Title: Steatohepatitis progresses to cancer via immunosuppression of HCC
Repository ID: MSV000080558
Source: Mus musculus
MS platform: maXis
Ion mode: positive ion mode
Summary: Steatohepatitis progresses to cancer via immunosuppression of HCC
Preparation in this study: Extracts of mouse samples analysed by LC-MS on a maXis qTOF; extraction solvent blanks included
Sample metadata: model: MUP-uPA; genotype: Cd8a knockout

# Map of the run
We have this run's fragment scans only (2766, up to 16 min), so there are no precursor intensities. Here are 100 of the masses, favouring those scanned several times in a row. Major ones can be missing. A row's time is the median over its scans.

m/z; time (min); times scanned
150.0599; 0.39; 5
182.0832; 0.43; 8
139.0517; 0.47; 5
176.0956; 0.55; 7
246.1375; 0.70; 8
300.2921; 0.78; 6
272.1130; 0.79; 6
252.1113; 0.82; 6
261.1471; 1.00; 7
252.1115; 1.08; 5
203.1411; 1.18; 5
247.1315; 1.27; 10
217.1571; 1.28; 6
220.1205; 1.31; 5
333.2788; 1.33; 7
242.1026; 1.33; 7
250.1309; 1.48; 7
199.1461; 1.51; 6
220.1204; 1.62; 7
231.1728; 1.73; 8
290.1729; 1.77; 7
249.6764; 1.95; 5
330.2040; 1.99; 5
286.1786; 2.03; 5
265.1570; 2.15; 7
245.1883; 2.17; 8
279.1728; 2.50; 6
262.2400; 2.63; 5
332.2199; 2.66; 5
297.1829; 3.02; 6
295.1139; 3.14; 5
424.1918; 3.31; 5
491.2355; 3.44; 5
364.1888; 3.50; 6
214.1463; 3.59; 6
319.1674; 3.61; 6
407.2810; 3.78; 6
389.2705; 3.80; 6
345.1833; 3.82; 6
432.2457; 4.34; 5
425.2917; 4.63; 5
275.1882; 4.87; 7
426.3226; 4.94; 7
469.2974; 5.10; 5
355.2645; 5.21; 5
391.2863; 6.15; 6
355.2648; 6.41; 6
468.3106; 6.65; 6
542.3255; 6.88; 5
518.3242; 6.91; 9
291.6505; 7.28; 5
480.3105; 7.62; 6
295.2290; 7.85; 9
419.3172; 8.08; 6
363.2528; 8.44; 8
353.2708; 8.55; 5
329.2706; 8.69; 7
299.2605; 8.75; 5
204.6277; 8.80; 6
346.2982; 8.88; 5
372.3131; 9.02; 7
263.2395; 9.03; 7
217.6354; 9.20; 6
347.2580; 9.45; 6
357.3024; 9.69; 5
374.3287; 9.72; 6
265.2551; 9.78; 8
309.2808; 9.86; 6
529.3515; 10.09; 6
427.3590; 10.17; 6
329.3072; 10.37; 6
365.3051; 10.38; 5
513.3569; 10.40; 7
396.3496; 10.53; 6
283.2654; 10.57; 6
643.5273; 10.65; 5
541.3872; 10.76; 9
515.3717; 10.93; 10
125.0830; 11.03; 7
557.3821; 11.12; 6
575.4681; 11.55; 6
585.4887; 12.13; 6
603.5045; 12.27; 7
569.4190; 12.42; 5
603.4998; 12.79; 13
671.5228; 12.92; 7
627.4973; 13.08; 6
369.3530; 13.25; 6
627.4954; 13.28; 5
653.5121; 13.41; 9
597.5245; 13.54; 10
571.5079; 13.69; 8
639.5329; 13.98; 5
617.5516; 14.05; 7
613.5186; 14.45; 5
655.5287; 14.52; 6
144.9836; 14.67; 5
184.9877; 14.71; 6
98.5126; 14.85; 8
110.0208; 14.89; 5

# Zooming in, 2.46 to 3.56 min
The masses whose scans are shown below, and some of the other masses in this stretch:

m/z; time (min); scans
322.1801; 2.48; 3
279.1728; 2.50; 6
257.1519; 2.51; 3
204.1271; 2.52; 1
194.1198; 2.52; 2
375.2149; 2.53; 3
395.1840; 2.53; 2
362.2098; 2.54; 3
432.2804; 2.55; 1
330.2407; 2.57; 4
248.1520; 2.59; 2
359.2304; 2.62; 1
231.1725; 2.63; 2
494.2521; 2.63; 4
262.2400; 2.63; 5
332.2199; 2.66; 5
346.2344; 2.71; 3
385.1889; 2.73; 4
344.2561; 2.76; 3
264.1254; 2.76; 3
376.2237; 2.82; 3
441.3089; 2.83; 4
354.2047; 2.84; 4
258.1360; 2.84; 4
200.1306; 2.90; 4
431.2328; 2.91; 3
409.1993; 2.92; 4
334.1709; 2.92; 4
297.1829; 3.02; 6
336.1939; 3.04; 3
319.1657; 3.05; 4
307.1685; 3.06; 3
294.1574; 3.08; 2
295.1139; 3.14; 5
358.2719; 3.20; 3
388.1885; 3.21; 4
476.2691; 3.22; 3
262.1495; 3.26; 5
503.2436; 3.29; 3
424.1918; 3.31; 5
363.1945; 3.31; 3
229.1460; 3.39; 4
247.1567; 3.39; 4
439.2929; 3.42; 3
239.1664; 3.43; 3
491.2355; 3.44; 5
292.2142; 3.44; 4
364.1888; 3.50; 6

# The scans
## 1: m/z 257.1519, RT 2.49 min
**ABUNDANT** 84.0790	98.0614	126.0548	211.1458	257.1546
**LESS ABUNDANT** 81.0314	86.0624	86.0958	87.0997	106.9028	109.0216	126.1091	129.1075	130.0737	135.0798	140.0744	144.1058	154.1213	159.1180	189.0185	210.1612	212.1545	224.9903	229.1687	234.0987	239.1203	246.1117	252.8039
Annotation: Likely formula C12H20N2O4 ([M+H]+, ion C12H21N2O4+). A better scan would help confirm this.
Assigned peaks:
m/z 86.0624 C4H8NO+
m/z 86.0958 C5H12N+
m/z 98.0614 C5H8NO+
m/z 126.0548 C6H8NO2+
m/z 135.0798 C9H11O+
m/z 211.1458 C11H19N2O2+ loss of CH2O2
m/z 257.1546 precursor

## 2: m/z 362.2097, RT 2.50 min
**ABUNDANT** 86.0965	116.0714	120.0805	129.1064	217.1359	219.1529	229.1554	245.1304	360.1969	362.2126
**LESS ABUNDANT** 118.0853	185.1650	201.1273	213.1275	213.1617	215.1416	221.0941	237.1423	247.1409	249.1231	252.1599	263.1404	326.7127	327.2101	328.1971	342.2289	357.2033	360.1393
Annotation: Likely formula C19H27N3O4 ([M+H]+, ion C19H28N3O4+). A better scan would help confirm this.
Assigned peaks:
m/z 86.0965 C5H12N+
m/z 116.0714 C5H10NO2+
m/z 118.0853 C5H12NO2+
m/z 120.0805 C8H10N+
m/z 185.1650 C10H21N2O+
m/z 213.1617 C11H21N2O2+
m/z 215.1416 C10H19N2O3+
m/z 217.1359 C13H17N2O+
m/z 219.1529 C13H19N2O+
m/z 221.0941 C11H13N2O3+
m/z 229.1554 C11H21N2O3+
m/z 237.1423 C16H17N2+
m/z 245.1304 C14H17N2O2+
m/z 249.1231 C13H17N2O3+
m/z 252.1599 C14H22NO3+
m/z 263.1404 C14H19N2O3+ loss of C5H9NO
m/z 362.2126 precursor
Ranked candidates for C19H27N3O4 [M+H]+:
Val-Phe-Pro, CC(C)C(N)C(=O)NC(Cc1ccccc1)C(=O)N1CCCC1C(=O)O 8%
Phe-Val-Pro, CC(C)C(NC(=O)C(N)Cc1ccccc1)C(=O)N1CCCC1C(=O)O 7%
Phe-Pro-Val, CC(C)C(NC(=O)C1CCCN1C(=O)C(N)Cc1ccccc1)C(=O)O 6%
CCCC(N)C(=O)NC(Cc1ccccc1)C(=O)N1CCCC1C(=O)O (in silico) 4%
something else 75%

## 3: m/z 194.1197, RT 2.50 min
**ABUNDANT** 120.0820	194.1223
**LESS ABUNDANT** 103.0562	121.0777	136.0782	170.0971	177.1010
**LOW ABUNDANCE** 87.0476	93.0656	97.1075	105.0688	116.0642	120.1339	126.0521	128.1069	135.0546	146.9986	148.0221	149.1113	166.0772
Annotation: Neutral losses: C3H9NO2 to 103.0562. Candidate ion formulas, none certain: C11H16NO2+, score 0.39. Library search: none.

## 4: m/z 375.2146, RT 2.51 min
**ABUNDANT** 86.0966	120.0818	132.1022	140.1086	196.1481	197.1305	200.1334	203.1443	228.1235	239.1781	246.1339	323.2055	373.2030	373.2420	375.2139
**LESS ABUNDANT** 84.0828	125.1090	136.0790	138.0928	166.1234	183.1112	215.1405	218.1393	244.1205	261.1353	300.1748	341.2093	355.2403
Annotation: Best ion formula, uncertain: C17H31N2O7+. A better scan would help confirm this.
Assigned peaks:
m/z 84.0828 C5H10N+
m/z 86.0966 C5H12N+
m/z 120.0818 C8H10N+
m/z 125.1090 C7H13N2+
m/z 132.1022 C6H14NO2+
m/z 138.0928 C8H12NO+
m/z 140.1086 C8H14NO+
m/z 166.1234 C10H16NO+
m/z 197.1305 C10H17N2O2+
m/z 203.1443 C14H19O+
m/z 215.1405 C10H19N2O3+
m/z 218.1393 C10H20NO4+
m/z 228.1235 C11H18NO4+
m/z 239.1781 C13H23N2O2+
m/z 244.1205 C11H18NO5+
m/z 246.1339 C11H20NO5+
m/z 261.1353 C12H21O6+
m/z 375.2139 precursor

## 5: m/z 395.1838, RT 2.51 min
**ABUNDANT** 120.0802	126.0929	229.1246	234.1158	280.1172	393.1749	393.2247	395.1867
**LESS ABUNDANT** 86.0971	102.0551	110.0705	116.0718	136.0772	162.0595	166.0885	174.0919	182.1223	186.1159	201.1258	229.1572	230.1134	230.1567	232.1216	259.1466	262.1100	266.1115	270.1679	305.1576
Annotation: Low-mass fragments fit 116.0718 C5H10NO2+, 102.0551 C4H8NO2+, 86.0971 C5H12N+. No formula scored well. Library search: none.

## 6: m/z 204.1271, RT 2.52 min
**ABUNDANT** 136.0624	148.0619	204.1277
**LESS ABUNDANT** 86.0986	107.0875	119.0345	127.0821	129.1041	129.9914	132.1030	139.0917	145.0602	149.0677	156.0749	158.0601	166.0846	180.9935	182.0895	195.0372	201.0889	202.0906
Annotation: Best ion formula, uncertain: C10H14N5+. A better scan would help confirm this.

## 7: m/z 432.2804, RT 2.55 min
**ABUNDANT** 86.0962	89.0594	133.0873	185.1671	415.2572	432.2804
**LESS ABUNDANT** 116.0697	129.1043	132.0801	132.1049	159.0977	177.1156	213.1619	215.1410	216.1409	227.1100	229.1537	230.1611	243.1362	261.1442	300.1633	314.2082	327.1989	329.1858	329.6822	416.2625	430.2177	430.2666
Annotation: Ion formula C18H42NO10+; adduct and structure open. Class: Organooxygen compounds. A better scan would help confirm this.
Assigned peaks:
m/z 89.0594 C4H9O2+
m/z 133.0873 C6H13O3+
m/z 216.1409 C14H18NO+
m/z 227.1100 C15H15O2+
m/z 415.2572 C18H39O10+ loss of NH3
m/z 432.2804 precursor

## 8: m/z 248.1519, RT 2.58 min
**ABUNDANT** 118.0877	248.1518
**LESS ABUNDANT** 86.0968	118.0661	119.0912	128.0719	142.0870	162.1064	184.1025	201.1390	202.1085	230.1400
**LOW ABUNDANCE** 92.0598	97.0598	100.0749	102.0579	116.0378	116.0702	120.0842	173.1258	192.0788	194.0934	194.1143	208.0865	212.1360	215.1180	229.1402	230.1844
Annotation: Likely formula C11H21NO5 ([M+H]+, ion C11H22NO5+). A better scan would help confirm this.
Assigned peaks:
m/z 86.0968 C5H12N+
m/z 100.0749 C5H10NO+
m/z 116.0702 C5H10NO2+
m/z 118.0661 C8H8N+
m/z 118.0877 C5H12NO2+
m/z 128.0719 C6H10NO2+
m/z 142.0870 C7H12NO2+
m/z 202.1085 C9H16NO4+ loss of C2H6O
m/z 230.1400 C11H20NO4+ loss of H2O
m/z 248.1518 precursor

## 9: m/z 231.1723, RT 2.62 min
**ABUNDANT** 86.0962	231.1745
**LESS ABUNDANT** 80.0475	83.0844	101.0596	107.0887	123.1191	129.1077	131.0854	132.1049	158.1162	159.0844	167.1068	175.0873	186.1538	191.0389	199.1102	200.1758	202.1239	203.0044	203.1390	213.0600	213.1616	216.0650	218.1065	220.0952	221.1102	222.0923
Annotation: Best ion formula, uncertain: C11H23N2O3+. A better scan would help confirm this.

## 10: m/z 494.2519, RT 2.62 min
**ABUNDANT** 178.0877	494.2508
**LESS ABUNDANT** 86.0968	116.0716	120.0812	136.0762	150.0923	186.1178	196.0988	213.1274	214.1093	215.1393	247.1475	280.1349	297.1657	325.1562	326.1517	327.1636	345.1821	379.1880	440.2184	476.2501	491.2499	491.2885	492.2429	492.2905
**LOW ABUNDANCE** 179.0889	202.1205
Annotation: Neutral losses: 3 H2O to 440.2184. Low-mass fragments fit 116.0716 C5H10NO2+, 86.0968 C5H12N+. No formula scored well. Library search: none.

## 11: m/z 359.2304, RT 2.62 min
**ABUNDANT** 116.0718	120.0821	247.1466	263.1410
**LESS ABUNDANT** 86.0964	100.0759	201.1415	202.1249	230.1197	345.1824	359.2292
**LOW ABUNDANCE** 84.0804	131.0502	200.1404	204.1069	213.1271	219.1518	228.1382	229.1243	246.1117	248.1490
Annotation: Best ion formula, uncertain: C16H31N4O5+.
Assigned peaks:
m/z 86.0964 C5H12N+
m/z 100.0759 C5H10NO+
m/z 116.0718 C5H10NO2+
m/z 120.0821 C8H10N+
m/z 201.1415 C13H17N2+
m/z 202.1249 C13H16NO+
m/z 230.1197 C14H16NO2+
m/z 247.1466 C14H19N2O2+
m/z 263.1410 C14H19N2O3+
m/z 359.2292 precursor

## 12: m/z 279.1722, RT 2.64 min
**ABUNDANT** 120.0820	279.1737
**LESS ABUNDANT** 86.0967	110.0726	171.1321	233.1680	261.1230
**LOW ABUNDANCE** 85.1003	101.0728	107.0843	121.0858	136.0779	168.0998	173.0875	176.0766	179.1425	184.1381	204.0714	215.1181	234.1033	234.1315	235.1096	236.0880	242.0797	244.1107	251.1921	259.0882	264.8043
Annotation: [M+H]+ of C15H22N2O3; a weak lead is Phenylalanylisoleucine, CCC(C)C(NC(=O)C(N)Cc1ccccc1)C(=O)O or something close to it. Class: Carboxylic acids and derivatives.
Assigned peaks:
m/z 86.0967 C5H12N+
m/z 120.0820 C8H10N+
m/z 136.0779 C8H10NO+
m/z 233.1680 C14H21N2O+ loss of CH2O2
m/z 279.1737 precursor
Ranked candidates for C15H22N2O3 [M+H]+:
Phenylalanylisoleucine, CCC(C)C(NC(=O)C(N)Cc1ccccc1)C(=O)O 14%
H-Phe-Leu-OH, CC(C)CC(NC(=O)C(N)Cc1ccccc1)C(=O)O 9%
something else 77%

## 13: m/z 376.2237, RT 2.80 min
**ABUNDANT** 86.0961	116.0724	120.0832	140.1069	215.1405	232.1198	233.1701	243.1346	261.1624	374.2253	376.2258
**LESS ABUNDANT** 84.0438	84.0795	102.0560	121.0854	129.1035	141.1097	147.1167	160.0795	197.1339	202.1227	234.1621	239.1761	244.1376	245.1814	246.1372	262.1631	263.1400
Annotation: [M+H]+ of C20H29N3O4; a weak lead is Leu-Phe-Pro, CC(C)CC(N)C(=O)NC(Cc1ccccc1)C(=O)N1CCCC1C(=O)O or something close to it.
Assigned peaks:
m/z 84.0438 C4H6NO+
m/z 84.0795 C5H10N+
m/z 86.0961 C5H12N+
m/z 102.0560 C4H8NO2+
m/z 116.0724 C5H10NO2+
m/z 120.0832 C8H10N+
m/z 129.1035 C6H13N2O+
m/z 140.1069 C8H14NO+
m/z 147.1167 C11H15+
m/z 197.1339 C15H17+
m/z 202.1227 C13H16NO+
m/z 215.1405 C10H19N2O3+
m/z 234.1621 C13H20N3O+
m/z 239.1761 C13H23N2O2+
m/z 243.1346 C11H19N2O4+
m/z 261.1624 C15H21N2O2+
m/z 263.1400 C14H19N2O3+
m/z 376.2258 precursor

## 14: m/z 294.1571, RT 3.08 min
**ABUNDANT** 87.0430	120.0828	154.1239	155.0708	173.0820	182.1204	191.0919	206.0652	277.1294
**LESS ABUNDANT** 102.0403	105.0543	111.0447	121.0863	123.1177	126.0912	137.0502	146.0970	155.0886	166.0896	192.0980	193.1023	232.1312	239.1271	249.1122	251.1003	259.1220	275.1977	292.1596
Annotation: Best ion formula, uncertain: C12H24NO7+.
Assigned peaks:
m/z 87.0430 C4H7O2+
m/z 105.0543 C4H9O3+
m/z 111.0447 C6H7O2+
m/z 123.1177 C9H15+
m/z 154.1239 C9H16NO+
m/z 155.0708 C8H11O3+
m/z 173.0820 C8H13O4+
m/z 182.1204 C10H16NO2+
m/z 191.0919 C8H15O5+
m/z 206.0652 C7H12NO6+ loss of C5H12O
m/z 259.1220 C12H19O6+ loss of H2O + NH3
m/z 277.1294 C12H21O7+ loss of NH3

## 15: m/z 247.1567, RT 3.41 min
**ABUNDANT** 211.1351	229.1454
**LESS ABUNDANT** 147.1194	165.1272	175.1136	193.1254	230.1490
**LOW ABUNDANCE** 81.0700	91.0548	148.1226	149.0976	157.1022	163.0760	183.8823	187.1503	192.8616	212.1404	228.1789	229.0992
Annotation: Likely formula C12H22O5 ([M+H]+, ion C12H23O5+).
Assigned peaks:
m/z 147.1194 C11H15+
m/z 165.1272 C11H17O+
m/z 175.1136 C12H15O+
m/z 193.1254 C12H17O2+ loss of 3 H2O
m/z 211.1351 C12H19O3+ loss of 2 H2O
m/z 229.1454 C12H21O4+ loss of H2O

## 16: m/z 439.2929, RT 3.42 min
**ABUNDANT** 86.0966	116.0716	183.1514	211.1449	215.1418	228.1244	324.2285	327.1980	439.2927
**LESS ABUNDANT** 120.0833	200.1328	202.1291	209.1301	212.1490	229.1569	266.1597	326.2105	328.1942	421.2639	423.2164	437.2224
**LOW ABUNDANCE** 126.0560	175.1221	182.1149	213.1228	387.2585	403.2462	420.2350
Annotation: Likely formula C22H38N4O5 ([M+H]+, ion C22H39N4O5+). Class: Polypeptides.
Assigned peaks:
m/z 86.0966 C5H12N+
m/z 116.0716 C5H10NO2+
m/z 120.0833 C8H10N+
m/z 126.0560 C6H8NO2+
m/z 182.1149 C5H16N3O4+
m/z 183.1514 C10H19N2O+
m/z 209.1301 C11H17N2O2+
m/z 211.1449 C11H19N2O2+
m/z 215.1418 C10H19N2O3+
m/z 228.1244 C11H18NO4+
m/z 229.1569 C11H21N2O3+
m/z 324.2285 C17H30N3O3+
m/z 328.1942 C20H26NO3+
m/z 387.2585 C18H35N4O5+ loss of C4H4
m/z 439.2927 precursor

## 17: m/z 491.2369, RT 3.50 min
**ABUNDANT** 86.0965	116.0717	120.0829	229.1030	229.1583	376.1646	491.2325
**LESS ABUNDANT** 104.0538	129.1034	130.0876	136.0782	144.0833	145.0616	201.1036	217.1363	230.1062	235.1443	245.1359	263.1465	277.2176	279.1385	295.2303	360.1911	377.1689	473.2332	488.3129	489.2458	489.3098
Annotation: Likely formula C24H34N4O5S ([M+H]+, ion C24H35N4O5S+). A better scan would help confirm this.
Assigned peaks:
m/z 86.0965 C5H12N+
m/z 104.0538 C4H10NS+
m/z 116.0717 C5H10NO2+
m/z 120.0829 C8H10N+
m/z 129.1034 C6H13N2O+
m/z 130.0876 C6H12NO2+
m/z 144.0833 C10H10N+
m/z 145.0616 C5H9N2O3+
m/z 201.1036 C12H13N2O+
m/z 295.2303 C18H31O3+
m/z 360.1911 C19H26N3O4+
m/z 491.2325 precursor
Ranked candidates for C24H34N4O5S [M+H]+:
CSCCC(N)C(=O)N1CCCC1C(=O)NC(Cc1ccccc1)C(=O)N1CCCC1C(=O)O (in silico) 12%
something else 88%

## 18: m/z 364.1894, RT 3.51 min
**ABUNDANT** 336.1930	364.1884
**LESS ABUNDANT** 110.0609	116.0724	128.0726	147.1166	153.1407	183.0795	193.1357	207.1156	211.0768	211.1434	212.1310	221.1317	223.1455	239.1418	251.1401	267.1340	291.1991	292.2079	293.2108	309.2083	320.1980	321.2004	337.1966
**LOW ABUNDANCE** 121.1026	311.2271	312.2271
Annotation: Ion formula C18H26N3O5+; adduct and structure open. A better scan would help confirm this.
Assigned peaks:
m/z 110.0609 C6H8NO+
m/z 116.0724 C5H10NO2+
m/z 121.1026 C9H13+
m/z 128.0726 C6H10NO2+
m/z 147.1166 C11H15+
m/z 153.1407 C9H17N2+
m/z 183.0795 C8H11N2O3+
m/z 193.1357 C11H17N2O+
m/z 207.1156 C11H15N2O2+
m/z 211.1434 C11H19N2O2+
m/z 212.1310 C11H18NO3+
m/z 223.1455 C12H19N2O2+
m/z 239.1418 C12H19N2O3+
m/z 251.1401 C13H19N2O3+
m/z 267.1340 C13H19N2O4+ loss of C5H7NO
m/z 320.1980 C17H26N3O3+ loss of CO2
m/z 336.1930 C17H26N3O4+ loss of CO
m/z 364.1884 precursor

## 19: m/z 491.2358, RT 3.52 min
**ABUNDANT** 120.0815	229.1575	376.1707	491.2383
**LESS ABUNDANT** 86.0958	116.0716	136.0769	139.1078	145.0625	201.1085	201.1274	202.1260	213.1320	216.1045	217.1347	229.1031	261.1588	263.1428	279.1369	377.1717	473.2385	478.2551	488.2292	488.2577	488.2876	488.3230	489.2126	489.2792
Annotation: Best ion formula, uncertain: C24H35N4O5S+. A better scan would help confirm this.
Assigned peaks:
m/z 86.0958 C5H12N+
m/z 116.0716 C5H10NO2+
m/z 120.0815 C8H10N+
m/z 136.0769 C8H10NO+
m/z 145.0625 C5H9N2O3+
m/z 201.1085 C9H17N2OS+
m/z 213.1320 C12H21OS+
m/z 217.1347 C13H17N2O+
m/z 229.1575 C11H21N2O3+
m/z 491.2383 precursor
Ranked candidates for C24H34N4O5S [M+H]+:
CSCCC(N)C(=O)N1CCCC1C(=O)NC(Cc1ccccc1)C(=O)N1CCCC1C(=O)O (in silico) 8%
CSCCC(NC(=O)C1CCCN1)C(=O)NC(Cc1ccccc1)C(=O)N1CCCC1C(=O)O (in silico) 3%
something else 89%

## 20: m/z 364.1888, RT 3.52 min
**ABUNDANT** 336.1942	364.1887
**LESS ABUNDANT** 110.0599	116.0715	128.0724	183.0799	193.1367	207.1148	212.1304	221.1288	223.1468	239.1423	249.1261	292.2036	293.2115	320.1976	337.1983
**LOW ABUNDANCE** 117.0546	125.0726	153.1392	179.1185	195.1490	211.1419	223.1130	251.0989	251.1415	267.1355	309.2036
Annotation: Ion formula C18H26N3O5+; adduct and structure open.
Assigned peaks:
m/z 110.0599 C6H8NO+
m/z 116.0715 C5H10NO2+
m/z 125.0726 C6H9N2O+
m/z 128.0724 C6H10NO2+
m/z 153.1392 C9H17N2+
m/z 193.1367 C11H17N2O+
m/z 207.1148 C11H15N2O2+
m/z 212.1304 C11H18NO3+
m/z 221.1288 C12H17N2O2+
m/z 223.1468 C12H19N2O2+
m/z 249.1261 C13H17N2O3+
m/z 251.1415 C13H19N2O3+
m/z 267.1355 C13H19N2O4+ loss of C5H7NO
m/z 292.2036 C16H26N3O2+ loss of C2O3
m/z 320.1976 C17H26N3O3+ loss of CO2
m/z 336.1942 C17H26N3O4+ loss of CO
m/z 364.1887 precursor

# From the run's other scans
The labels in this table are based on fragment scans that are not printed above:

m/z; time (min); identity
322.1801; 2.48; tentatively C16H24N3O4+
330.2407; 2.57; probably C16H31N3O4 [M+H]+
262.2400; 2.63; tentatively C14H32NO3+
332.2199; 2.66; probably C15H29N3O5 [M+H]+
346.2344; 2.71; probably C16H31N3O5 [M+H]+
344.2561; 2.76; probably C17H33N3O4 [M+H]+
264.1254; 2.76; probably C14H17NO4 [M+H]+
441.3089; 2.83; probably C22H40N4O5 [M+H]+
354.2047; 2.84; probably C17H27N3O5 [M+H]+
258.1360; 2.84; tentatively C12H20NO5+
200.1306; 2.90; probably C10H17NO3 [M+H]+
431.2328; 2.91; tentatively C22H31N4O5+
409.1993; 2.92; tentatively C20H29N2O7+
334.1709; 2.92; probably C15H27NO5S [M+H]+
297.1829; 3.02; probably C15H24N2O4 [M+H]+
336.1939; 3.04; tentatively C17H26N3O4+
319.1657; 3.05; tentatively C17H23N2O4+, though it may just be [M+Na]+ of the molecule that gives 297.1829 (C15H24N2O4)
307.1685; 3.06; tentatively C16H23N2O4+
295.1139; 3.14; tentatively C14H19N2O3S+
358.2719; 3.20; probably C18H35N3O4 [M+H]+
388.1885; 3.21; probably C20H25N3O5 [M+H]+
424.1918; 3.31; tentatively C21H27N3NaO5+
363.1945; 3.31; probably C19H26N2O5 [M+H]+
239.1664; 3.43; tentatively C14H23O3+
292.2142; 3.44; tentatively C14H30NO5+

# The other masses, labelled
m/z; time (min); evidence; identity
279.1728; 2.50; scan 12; tentatively Phenylalanylisoleucine or an isomer, C15H22N2O3 [M+H]+
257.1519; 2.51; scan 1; probably C12H20N2O4 [M+H]+
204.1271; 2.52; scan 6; tentatively C10H14N5+
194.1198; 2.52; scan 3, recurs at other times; unlabelled (perhaps background, or a peak's tail)
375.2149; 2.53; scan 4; tentatively C17H31N2O7+
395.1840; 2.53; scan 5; unlabelled
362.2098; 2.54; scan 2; probably C19H27N3O4 [M+H]+
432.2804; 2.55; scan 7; probably C18H42NO10+, in a PEG-type series, so probably a contaminant
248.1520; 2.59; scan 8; probably C11H21NO5 [M+H]+
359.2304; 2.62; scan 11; tentatively C16H31N4O5+
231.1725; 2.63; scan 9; tentatively C11H23N2O3+
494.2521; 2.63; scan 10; unlabelled
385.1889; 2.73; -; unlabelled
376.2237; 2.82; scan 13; tentatively Leu-Phe-Pro or an isomer, C20H29N3O4 [M+H]+
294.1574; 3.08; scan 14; tentatively C12H24NO7+
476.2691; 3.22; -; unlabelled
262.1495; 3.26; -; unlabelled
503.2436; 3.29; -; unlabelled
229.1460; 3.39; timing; probably [M+H-H2O]+ of the molecule that gives 247.1567 (C12H22O5)
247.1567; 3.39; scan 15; probably C12H22O5 [M+H]+
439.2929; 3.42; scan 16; probably C22H38N4O5 [M+H]+
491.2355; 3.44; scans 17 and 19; probably C24H34N4O5S [M+H]+
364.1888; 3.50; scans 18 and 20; probably C18H26N3O5+

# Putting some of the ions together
- At 3.39 min, 2 masses probably come from one molecule, C12H22O5: 247.1567 [M+H]+ and 229.1460 [M+H-H2O]+.